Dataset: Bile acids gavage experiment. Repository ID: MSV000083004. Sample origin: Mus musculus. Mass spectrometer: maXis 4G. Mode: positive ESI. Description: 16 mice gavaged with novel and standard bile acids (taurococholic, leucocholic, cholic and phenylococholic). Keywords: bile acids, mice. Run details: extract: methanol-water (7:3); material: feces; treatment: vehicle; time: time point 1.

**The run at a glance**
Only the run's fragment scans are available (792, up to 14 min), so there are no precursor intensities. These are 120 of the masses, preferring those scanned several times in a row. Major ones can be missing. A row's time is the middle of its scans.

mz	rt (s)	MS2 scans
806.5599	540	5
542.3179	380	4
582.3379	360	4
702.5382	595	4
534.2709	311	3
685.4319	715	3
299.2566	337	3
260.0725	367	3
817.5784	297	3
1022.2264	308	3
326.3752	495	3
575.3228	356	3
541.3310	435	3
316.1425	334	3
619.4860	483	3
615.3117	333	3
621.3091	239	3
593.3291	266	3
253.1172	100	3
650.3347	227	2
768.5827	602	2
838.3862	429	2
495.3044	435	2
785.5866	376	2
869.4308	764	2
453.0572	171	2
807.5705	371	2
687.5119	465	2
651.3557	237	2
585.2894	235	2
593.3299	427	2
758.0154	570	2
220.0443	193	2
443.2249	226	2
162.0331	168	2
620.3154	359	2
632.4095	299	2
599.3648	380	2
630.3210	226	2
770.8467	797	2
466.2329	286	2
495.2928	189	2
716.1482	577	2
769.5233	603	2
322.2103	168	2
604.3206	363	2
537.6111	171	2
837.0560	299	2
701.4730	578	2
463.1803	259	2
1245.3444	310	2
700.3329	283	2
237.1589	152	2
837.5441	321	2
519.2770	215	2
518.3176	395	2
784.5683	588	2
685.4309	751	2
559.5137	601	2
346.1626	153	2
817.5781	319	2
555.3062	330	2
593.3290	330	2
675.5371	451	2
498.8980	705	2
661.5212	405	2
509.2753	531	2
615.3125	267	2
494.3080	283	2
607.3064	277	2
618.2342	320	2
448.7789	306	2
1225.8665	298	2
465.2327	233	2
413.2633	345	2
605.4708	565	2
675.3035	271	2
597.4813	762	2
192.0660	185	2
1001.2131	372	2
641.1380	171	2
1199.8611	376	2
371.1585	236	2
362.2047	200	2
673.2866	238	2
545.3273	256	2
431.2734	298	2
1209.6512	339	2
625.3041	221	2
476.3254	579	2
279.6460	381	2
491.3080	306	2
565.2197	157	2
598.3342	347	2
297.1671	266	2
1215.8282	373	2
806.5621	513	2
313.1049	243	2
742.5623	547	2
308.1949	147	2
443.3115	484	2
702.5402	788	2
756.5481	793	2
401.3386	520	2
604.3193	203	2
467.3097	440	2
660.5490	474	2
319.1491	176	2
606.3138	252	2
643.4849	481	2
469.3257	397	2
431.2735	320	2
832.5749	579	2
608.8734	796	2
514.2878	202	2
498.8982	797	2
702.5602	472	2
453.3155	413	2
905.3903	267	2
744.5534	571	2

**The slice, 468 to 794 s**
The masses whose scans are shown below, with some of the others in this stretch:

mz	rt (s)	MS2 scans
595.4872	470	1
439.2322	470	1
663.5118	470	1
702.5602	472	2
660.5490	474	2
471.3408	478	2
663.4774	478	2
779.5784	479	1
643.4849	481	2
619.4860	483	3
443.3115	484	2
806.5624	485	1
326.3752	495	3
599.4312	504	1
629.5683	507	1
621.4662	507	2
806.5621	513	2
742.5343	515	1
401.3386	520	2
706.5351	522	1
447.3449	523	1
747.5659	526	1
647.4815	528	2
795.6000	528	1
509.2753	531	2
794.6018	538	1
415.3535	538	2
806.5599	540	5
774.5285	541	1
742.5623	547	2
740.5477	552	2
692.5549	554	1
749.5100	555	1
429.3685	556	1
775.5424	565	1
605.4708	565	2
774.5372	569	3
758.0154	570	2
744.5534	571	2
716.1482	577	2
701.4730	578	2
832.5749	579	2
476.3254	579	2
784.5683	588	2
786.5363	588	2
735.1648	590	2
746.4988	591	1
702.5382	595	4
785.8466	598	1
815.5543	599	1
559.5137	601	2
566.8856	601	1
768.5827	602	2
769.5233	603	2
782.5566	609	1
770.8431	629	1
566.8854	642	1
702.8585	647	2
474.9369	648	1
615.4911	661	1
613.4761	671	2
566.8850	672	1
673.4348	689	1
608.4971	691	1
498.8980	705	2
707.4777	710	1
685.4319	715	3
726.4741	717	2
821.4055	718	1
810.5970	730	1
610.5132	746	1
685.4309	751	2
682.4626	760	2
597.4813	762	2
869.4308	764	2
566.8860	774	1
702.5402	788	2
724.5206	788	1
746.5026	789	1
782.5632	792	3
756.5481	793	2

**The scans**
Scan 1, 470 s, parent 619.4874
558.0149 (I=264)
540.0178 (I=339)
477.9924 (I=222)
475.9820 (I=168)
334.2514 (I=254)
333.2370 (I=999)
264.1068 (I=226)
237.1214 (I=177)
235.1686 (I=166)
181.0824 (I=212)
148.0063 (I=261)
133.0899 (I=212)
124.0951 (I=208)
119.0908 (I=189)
Tentative composition C36H68NaO6+. A better scan would help confirm this. Much of the strong signal is not assigned to this ion.

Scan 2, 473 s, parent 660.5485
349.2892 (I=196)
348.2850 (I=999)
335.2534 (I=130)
Tentative composition C41H74NO5+.

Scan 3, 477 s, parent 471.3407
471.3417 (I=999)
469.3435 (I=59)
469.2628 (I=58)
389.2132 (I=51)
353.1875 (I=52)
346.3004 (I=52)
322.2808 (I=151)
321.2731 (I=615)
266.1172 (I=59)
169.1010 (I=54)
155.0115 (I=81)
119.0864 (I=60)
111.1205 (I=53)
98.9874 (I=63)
Tentative composition C28H48NaO4+. A better scan would help confirm this.

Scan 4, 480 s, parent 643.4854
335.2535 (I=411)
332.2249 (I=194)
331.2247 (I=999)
Formula candidates: C35H67N2O8+ 0.11. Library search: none.

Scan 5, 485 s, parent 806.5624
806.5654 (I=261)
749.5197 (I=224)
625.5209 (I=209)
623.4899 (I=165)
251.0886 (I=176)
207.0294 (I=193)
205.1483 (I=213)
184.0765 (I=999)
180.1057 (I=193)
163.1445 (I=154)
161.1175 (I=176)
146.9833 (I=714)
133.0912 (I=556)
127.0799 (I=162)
Probably PC 38:6, C46H80NO8P, as [M+H]+.
Fragment ions:
146.9833 C4H4O4P+
161.1175 C8H17O3+
184.0765 C12H10NO+
207.0294 C10H7O5+
806.5654 precursor

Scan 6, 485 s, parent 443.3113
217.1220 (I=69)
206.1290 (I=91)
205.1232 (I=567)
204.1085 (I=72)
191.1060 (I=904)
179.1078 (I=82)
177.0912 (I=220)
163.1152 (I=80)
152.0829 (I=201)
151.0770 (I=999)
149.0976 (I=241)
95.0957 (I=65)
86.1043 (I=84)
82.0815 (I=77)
The ion is C28H43O4+. Likely class: Prenol lipids.
Fragment ions:
177.0912 C11H13O2+
179.1078 C11H15O2+
191.1060 C12H15O2+
205.1232 C13H17O2+
217.1220 C14H17O2+

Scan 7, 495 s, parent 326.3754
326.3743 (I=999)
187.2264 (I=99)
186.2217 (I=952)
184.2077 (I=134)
Formula candidates: C22H48N+ 0.73. Assuming C22H48N+: fragment formulas: 186.2217 C12H28N+, 184.2077 C12H26N+. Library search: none.

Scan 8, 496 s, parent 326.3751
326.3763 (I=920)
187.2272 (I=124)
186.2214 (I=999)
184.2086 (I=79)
[M]+ of C22H48N; a weak lead is Didecyl-dimethylammonium, CCCCCCCCCC[N+](C)(C)CCCCCCCCCC or something close to it. Likely class: Organonitrogen compounds. A better scan would help confirm this.
Possible structures for C22H48N [M]+ (probability):
Didecyl-dimethylammonium, CCCCCCCCCC[N+](C)(C)CCCCCCCCCC, p=27%
something else, p=73%
Fragment ions:
186.2214 C12H28N+
326.3763 precursor

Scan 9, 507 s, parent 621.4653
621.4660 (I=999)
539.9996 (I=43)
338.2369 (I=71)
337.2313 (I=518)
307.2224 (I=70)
Tentative composition C35H66NaO7+. A better scan would help confirm this.

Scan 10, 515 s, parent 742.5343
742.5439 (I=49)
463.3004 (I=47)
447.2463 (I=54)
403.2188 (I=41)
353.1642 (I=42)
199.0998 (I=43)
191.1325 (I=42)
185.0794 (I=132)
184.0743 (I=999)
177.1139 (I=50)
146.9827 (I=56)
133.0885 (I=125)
Likely formula C41H76NO8P ([M+H]+, ion C41H77NO8P+). Likely class: Glycerophospholipids.
Fragment ions:
184.0743 C5H15NO4P+
742.5439 precursor

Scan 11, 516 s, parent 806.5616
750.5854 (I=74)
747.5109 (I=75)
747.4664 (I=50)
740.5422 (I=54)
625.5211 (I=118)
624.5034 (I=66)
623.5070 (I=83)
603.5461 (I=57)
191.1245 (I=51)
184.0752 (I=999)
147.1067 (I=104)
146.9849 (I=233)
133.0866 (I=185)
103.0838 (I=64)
Likely formula C46H80NO8P ([M+H]+, ion C46H81NO8P+). Likely class: Glycerophospholipids.
Fragment ions:
146.9849 C4H4O4P+
184.0752 C12H10NO+
603.5461 C36H76O4P+

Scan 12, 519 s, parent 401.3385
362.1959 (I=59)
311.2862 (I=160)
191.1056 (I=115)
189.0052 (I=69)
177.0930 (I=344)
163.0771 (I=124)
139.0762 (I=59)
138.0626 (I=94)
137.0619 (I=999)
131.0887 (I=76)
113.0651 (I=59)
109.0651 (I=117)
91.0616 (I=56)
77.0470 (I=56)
Tentative composition C27H45O2+. A better scan would help confirm this. Much of the strong signal is not assigned to this ion.

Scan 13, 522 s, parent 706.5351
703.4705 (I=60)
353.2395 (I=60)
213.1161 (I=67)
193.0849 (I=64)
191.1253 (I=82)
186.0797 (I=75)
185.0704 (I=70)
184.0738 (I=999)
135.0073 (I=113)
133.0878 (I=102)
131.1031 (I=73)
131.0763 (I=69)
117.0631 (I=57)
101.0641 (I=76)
phosphatidylcholine; PC 30:0; C38H76NO8P; [M+H]+. Only the total of carbons and double bonds is known.
Fragment ions:
184.0738 C5H15NO4P+
193.0849 C11H13O3+

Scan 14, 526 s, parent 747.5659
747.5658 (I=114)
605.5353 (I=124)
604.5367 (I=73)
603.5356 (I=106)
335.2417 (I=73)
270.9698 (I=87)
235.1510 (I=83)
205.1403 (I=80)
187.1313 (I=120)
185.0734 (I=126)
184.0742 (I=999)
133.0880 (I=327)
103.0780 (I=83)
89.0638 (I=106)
No confident formula. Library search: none.

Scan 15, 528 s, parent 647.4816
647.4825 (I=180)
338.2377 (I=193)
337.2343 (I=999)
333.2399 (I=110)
Tentative composition C37H68NaO7+. This ion alone may not settle the call.
Fragment ions:
333.2399 C19H34NaO3+
337.2343 C18H34NaO4+

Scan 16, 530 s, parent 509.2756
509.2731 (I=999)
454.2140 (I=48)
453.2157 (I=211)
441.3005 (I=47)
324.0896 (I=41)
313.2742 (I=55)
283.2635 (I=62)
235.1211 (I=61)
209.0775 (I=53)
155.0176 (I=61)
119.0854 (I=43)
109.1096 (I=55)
Precursor loses C4H8 to 453.2157. Small ions: 119.0854 C9H11+. No confident formula. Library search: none.

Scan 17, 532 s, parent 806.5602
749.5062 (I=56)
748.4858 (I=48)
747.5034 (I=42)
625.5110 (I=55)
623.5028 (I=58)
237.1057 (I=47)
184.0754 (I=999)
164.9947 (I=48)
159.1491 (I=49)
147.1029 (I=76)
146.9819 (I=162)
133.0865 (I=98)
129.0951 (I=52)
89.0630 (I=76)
Likely formula C46H80NO8P ([M+H]+, ion C46H81NO8P+). Likely class: Glycerophospholipids.
Fragment ions:
147.1029 C7H15O3+
164.9947 C4H6O5P+
184.0754 C12H10NO+

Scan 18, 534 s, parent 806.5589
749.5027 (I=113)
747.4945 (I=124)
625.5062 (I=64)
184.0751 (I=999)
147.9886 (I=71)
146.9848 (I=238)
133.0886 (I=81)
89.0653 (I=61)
Tentative composition C46H81NO8P+.
Fragment ions:
146.9848 C4H4O4P+
184.0751 C12H10NO+
747.4945 C43H72O8P+
749.5027 C42H72NO8P+•

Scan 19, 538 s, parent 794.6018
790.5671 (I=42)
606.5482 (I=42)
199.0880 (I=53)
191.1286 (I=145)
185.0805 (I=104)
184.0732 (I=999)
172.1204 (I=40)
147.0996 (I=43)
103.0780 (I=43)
Level 3: PC O-38:5 | C46H84NO7P | [M+H]+. Sum composition; the individual chains are not resolved.
Fragment ions:
184.0732 C5H15NO4P+
185.0805 C9H13O4+
191.1286 C9H19O4+
606.5482 C38H72NO4+

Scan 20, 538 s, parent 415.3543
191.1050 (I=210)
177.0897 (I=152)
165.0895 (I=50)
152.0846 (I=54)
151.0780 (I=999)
Tentative composition C28H47O2+. A better scan would help confirm this. Much of the strong signal is not assigned to this ion.

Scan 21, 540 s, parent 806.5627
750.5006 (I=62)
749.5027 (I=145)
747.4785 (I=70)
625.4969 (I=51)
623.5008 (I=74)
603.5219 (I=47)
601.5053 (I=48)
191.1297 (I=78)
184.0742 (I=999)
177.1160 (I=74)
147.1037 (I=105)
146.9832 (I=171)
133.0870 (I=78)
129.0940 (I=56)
Likely formula C46H80NO8P ([M+H]+, ion C46H81NO8P+). Likely class: Glycerophospholipids.
Fragment ions:
146.9832 C4H4O4P+
147.1037 C10H13N+•
184.0742 C5H15NO4P+
749.5027 C42H72NO8P+•

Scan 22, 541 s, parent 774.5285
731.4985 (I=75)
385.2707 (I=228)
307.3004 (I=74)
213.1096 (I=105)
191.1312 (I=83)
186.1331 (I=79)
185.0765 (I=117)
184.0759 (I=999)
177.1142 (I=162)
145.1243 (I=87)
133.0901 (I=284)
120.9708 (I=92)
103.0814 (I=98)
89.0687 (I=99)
Tentative composition C41H77NO10P+. A better scan would help confirm this.
Fragment ions:
184.0759 C12H10NO+
307.3004 C21H39O+
385.2707 C18H42O6P+

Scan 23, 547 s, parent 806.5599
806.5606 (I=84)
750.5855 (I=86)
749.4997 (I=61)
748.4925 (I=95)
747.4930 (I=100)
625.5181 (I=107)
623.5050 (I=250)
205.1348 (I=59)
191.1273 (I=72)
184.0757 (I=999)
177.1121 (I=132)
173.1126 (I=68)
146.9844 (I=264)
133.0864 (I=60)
Tentative composition C46H81NO8P+.
Fragment ions:
146.9844 C4H4O4P+
184.0757 C12H10NO+
191.1273 C9H19O4+
747.4930 C43H72O8P+
748.4925 C42H71NO8P+

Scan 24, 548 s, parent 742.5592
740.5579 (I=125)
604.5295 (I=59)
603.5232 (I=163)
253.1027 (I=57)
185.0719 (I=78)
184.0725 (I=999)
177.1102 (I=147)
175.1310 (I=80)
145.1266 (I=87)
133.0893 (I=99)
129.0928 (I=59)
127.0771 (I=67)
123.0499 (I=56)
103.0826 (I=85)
A weak lead: PC O-34:4, C42H78NO7P, [M+H]+. What was isolated is the M+2 isotope of that ion.

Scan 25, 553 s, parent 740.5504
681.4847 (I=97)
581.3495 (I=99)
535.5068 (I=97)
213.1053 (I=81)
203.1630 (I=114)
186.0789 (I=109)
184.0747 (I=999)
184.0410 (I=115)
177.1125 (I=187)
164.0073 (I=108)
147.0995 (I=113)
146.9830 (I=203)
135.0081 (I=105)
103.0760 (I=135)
A weak lead: PC O-34:4, C42H78NO7P, [M+H]+.
Fragment ions:
103.0760 C5H11O2+
184.0410 C11H6NO2+
203.1630 C11H23O3+
535.5068 C35H67O3+
681.4847 C39H70O7P+

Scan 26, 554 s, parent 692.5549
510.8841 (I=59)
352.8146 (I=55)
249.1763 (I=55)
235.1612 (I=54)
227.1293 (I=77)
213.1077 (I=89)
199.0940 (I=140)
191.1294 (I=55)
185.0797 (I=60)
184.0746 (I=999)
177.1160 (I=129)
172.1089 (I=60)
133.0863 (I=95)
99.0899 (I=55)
[M+H]+ of PC O-30:0, C38H78NO7P (rule-based lipid annotation).
Fragment ions:
177.1160 C11H15NO+•
191.1294 C9H19O4+
227.1293 C12H19O4+

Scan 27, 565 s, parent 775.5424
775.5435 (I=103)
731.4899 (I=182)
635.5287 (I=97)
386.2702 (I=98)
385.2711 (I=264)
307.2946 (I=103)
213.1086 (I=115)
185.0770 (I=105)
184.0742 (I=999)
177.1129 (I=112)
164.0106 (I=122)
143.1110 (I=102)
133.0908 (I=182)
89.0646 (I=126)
Tentative composition C45H77NO7P+.

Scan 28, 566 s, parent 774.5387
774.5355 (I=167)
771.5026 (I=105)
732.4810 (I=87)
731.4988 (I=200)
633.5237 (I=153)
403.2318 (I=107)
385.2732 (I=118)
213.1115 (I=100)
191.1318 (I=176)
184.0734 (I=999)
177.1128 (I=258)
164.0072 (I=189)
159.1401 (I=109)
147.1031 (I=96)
Tentative composition C45H77NO7P+. Likely class: Glycerophospholipids.
Fragment ions:
184.0734 C5H15NO4P+
191.1318 C12H17NO+•
213.1115 C11H17O4+
403.2318 C30H29N+•
731.4988 C43H72O7P+
774.5355 precursor

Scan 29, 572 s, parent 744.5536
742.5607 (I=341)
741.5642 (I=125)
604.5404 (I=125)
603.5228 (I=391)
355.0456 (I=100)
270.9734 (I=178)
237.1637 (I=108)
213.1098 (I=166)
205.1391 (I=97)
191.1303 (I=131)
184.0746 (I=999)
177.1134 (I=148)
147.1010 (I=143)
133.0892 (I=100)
Tentative composition C41H79NO8P+. A better scan would help confirm this.
Fragment ions:
133.0892 C9H11N+•
147.1010 C7H15O3+
191.1303 C12H17NO+•
237.1637 C18H21+
604.5404 C35H75NO4P+

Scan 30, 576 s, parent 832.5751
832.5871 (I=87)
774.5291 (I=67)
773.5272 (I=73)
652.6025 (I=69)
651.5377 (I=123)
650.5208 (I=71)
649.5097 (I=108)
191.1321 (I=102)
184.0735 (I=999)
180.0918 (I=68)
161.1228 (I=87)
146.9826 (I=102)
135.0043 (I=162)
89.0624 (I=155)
A weak lead: PC 40:7, C48H82NO8P, [M+H]+.
Fragment ions:
184.0735 C5H15NO4P+
191.1321 C12H17NO+•
652.6025 C44H78NO2+

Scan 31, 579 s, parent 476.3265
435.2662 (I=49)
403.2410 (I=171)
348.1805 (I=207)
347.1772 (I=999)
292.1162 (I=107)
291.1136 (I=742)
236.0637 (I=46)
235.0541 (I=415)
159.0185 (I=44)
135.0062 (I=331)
[M+NH4]+ of C28H43O3P; best candidate, uncertain: bis(2,4-ditert-butylphenyl) hydrogen phosphite, CC(C)(C)c1ccc(OP(O)Oc2ccc(C(C)(C)C)cc2C(C)(C)C)c(C(C)(C)C)c1. Likely class: Benzene and substituted derivatives.
Possible structures for C28H43O3P [M+NH4]+ (probability):
bis(2,4-ditert-butylphenyl) hydrogen phosphite, CC(C)(C)c1ccc(OP(O)Oc2ccc(C(C)(C)C)cc2C(C)(C)C)c(C(C)(C)C)c1, p=56%
something else, p=44%
Fragment ions:
291.1136 C16H20O3P+
347.1772 C20H28O3P+
403.2410 C24H36O3P+

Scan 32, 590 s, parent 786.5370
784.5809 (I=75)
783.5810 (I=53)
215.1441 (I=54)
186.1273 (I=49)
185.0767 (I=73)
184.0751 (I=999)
Tentative composition C46H77NO7P+. This ion alone may not settle the call.
Fragment ions:
186.1273 C13H16N+
215.1441 C15H19O+

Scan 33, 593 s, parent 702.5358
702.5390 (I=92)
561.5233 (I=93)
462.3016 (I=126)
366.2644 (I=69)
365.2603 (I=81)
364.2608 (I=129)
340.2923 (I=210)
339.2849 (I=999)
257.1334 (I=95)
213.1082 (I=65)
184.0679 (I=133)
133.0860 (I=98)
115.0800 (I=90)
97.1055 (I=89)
The ion is C39H77NO7P+. A better scan would help confirm this. Much of the strong signal is not assigned to this ion.

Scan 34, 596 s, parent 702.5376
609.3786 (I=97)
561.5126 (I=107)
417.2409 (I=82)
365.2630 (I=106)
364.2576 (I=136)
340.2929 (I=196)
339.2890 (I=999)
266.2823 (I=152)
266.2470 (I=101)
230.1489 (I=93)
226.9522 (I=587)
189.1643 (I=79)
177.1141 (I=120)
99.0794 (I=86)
Likely formula C39H73O7P ([M+NH4]+, ion C39H77NO7P+). Likely class: Glycerophospholipids.
Fragment ions:
99.0794 C6H11O+
189.1643 C14H21+
266.2470 C17H32NO+
339.2890 C21H39O3+
417.2409 C21H38O6P+

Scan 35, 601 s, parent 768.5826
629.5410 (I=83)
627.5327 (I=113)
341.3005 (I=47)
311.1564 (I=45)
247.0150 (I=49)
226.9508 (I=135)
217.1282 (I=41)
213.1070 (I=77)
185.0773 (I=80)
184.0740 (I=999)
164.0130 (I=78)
ether phosphatidylcholine; PC O-36:4; C44H82NO7P; [M+H]+.
Fragment ions:
184.0740 C5H15NO4P+
247.0150 C12H8O4P+
627.5327 C41H71O4+

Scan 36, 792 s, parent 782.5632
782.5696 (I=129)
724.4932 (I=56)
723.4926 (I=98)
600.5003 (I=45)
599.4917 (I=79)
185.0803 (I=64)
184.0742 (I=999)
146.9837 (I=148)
The ion is C42H82NNaO8P+. Likely class: Glycerophospholipids.
Fragment ions:
146.9837 C4H4O4P+
600.5003 C36H67NNaO4+
723.4926 C39H73NaO8P+
724.4932 C38H72NNaO8P+
782.5696 precursor

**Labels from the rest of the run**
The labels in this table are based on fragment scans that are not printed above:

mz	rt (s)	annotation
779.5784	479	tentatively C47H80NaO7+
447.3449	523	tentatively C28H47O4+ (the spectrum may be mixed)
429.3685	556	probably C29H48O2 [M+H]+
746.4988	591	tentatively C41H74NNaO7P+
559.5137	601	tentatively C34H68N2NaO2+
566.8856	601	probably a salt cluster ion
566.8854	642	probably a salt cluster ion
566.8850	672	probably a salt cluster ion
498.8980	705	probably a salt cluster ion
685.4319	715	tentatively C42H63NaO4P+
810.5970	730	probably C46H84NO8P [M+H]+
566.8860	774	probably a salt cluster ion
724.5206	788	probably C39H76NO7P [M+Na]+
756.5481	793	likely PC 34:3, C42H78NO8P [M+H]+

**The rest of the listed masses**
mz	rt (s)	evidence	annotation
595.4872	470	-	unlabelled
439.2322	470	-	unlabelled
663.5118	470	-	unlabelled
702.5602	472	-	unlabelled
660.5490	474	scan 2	tentatively C41H74NO5+
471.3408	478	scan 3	tentatively C28H48NaO4+
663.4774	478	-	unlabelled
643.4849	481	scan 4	unlabelled
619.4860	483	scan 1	tentatively C36H68NaO6+ (the spectrum may be mixed)
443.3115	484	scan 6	C28H43O4+
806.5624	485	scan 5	likely PC 38:6, C46H80NO8P [M+H]+
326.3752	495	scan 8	tentatively Didecyl-dimethylammonium or an isomer, C22H48N [M]+, usually a lab contaminant
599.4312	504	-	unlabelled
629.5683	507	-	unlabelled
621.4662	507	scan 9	tentatively C35H66NaO7+
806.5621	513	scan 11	probably C46H80NO8P [M+H]+
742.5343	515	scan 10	probably C41H76NO8P [M+H]+
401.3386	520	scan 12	tentatively C27H45O2+ (the spectrum may be mixed)
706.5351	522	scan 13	PC 30:0, C38H76NO8P [M+H]+
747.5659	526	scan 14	unlabelled
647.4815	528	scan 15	tentatively C37H68NaO7+
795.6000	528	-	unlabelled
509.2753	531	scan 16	unlabelled
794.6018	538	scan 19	PC O-38:5, C46H84NO7P [M+H]+
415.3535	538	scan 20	tentatively C28H47O2+ (the spectrum may be mixed)
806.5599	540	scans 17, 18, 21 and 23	probably C46H80NO8P [M+H]+
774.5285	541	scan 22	tentatively C41H77NO10P+
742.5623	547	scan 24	perhaps an isotope peak of C42H79NO7P+
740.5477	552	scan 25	tentatively PC O-34:4, C42H78NO7P [M+H]+
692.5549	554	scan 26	PC O-30:0, C38H78NO7P [M+H]+
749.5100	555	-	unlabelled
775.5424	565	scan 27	perhaps an isotope peak of C45H77NO7P+
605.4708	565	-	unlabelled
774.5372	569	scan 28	tentatively C45H77NO7P+
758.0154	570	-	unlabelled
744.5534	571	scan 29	tentatively C41H79NO8P+
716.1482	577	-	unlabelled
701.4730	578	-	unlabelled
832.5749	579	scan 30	tentatively PC 40:7, C48H82NO8P [M+H]+
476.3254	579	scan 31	tentatively bis(2,4-ditert-butylphenyl) hydrogen phosphite, C28H43O3P [M+NH4]+, usually a lab contaminant
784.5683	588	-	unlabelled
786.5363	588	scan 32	tentatively C46H77NO7P+
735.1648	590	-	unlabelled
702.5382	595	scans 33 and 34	probably C39H73O7P [M+NH4]+
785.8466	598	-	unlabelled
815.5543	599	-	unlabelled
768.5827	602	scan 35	PC O-36:4, C44H82NO7P [M+H]+
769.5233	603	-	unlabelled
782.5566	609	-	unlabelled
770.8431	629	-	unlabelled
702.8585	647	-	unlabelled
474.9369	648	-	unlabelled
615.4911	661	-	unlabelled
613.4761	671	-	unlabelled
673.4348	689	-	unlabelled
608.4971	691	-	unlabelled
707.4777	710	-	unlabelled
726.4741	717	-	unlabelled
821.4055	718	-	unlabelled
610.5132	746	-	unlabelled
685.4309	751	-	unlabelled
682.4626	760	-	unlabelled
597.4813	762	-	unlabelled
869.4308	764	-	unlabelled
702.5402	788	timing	probably [M+H]+ of the molecule that gives 724.5206 (C39H76NO7P)
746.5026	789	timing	probably [M+2Na-H]+ of the molecule that gives 724.5206 (C39H76NO7P)
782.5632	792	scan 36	C42H82NNaO8P+

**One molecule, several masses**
- At 788 s, 3 masses probably come from one molecule, C39H76NO7P: 724.5206 [M+Na]+, 702.5402 [M+H]+ and 746.5026 [M+2Na-H]+.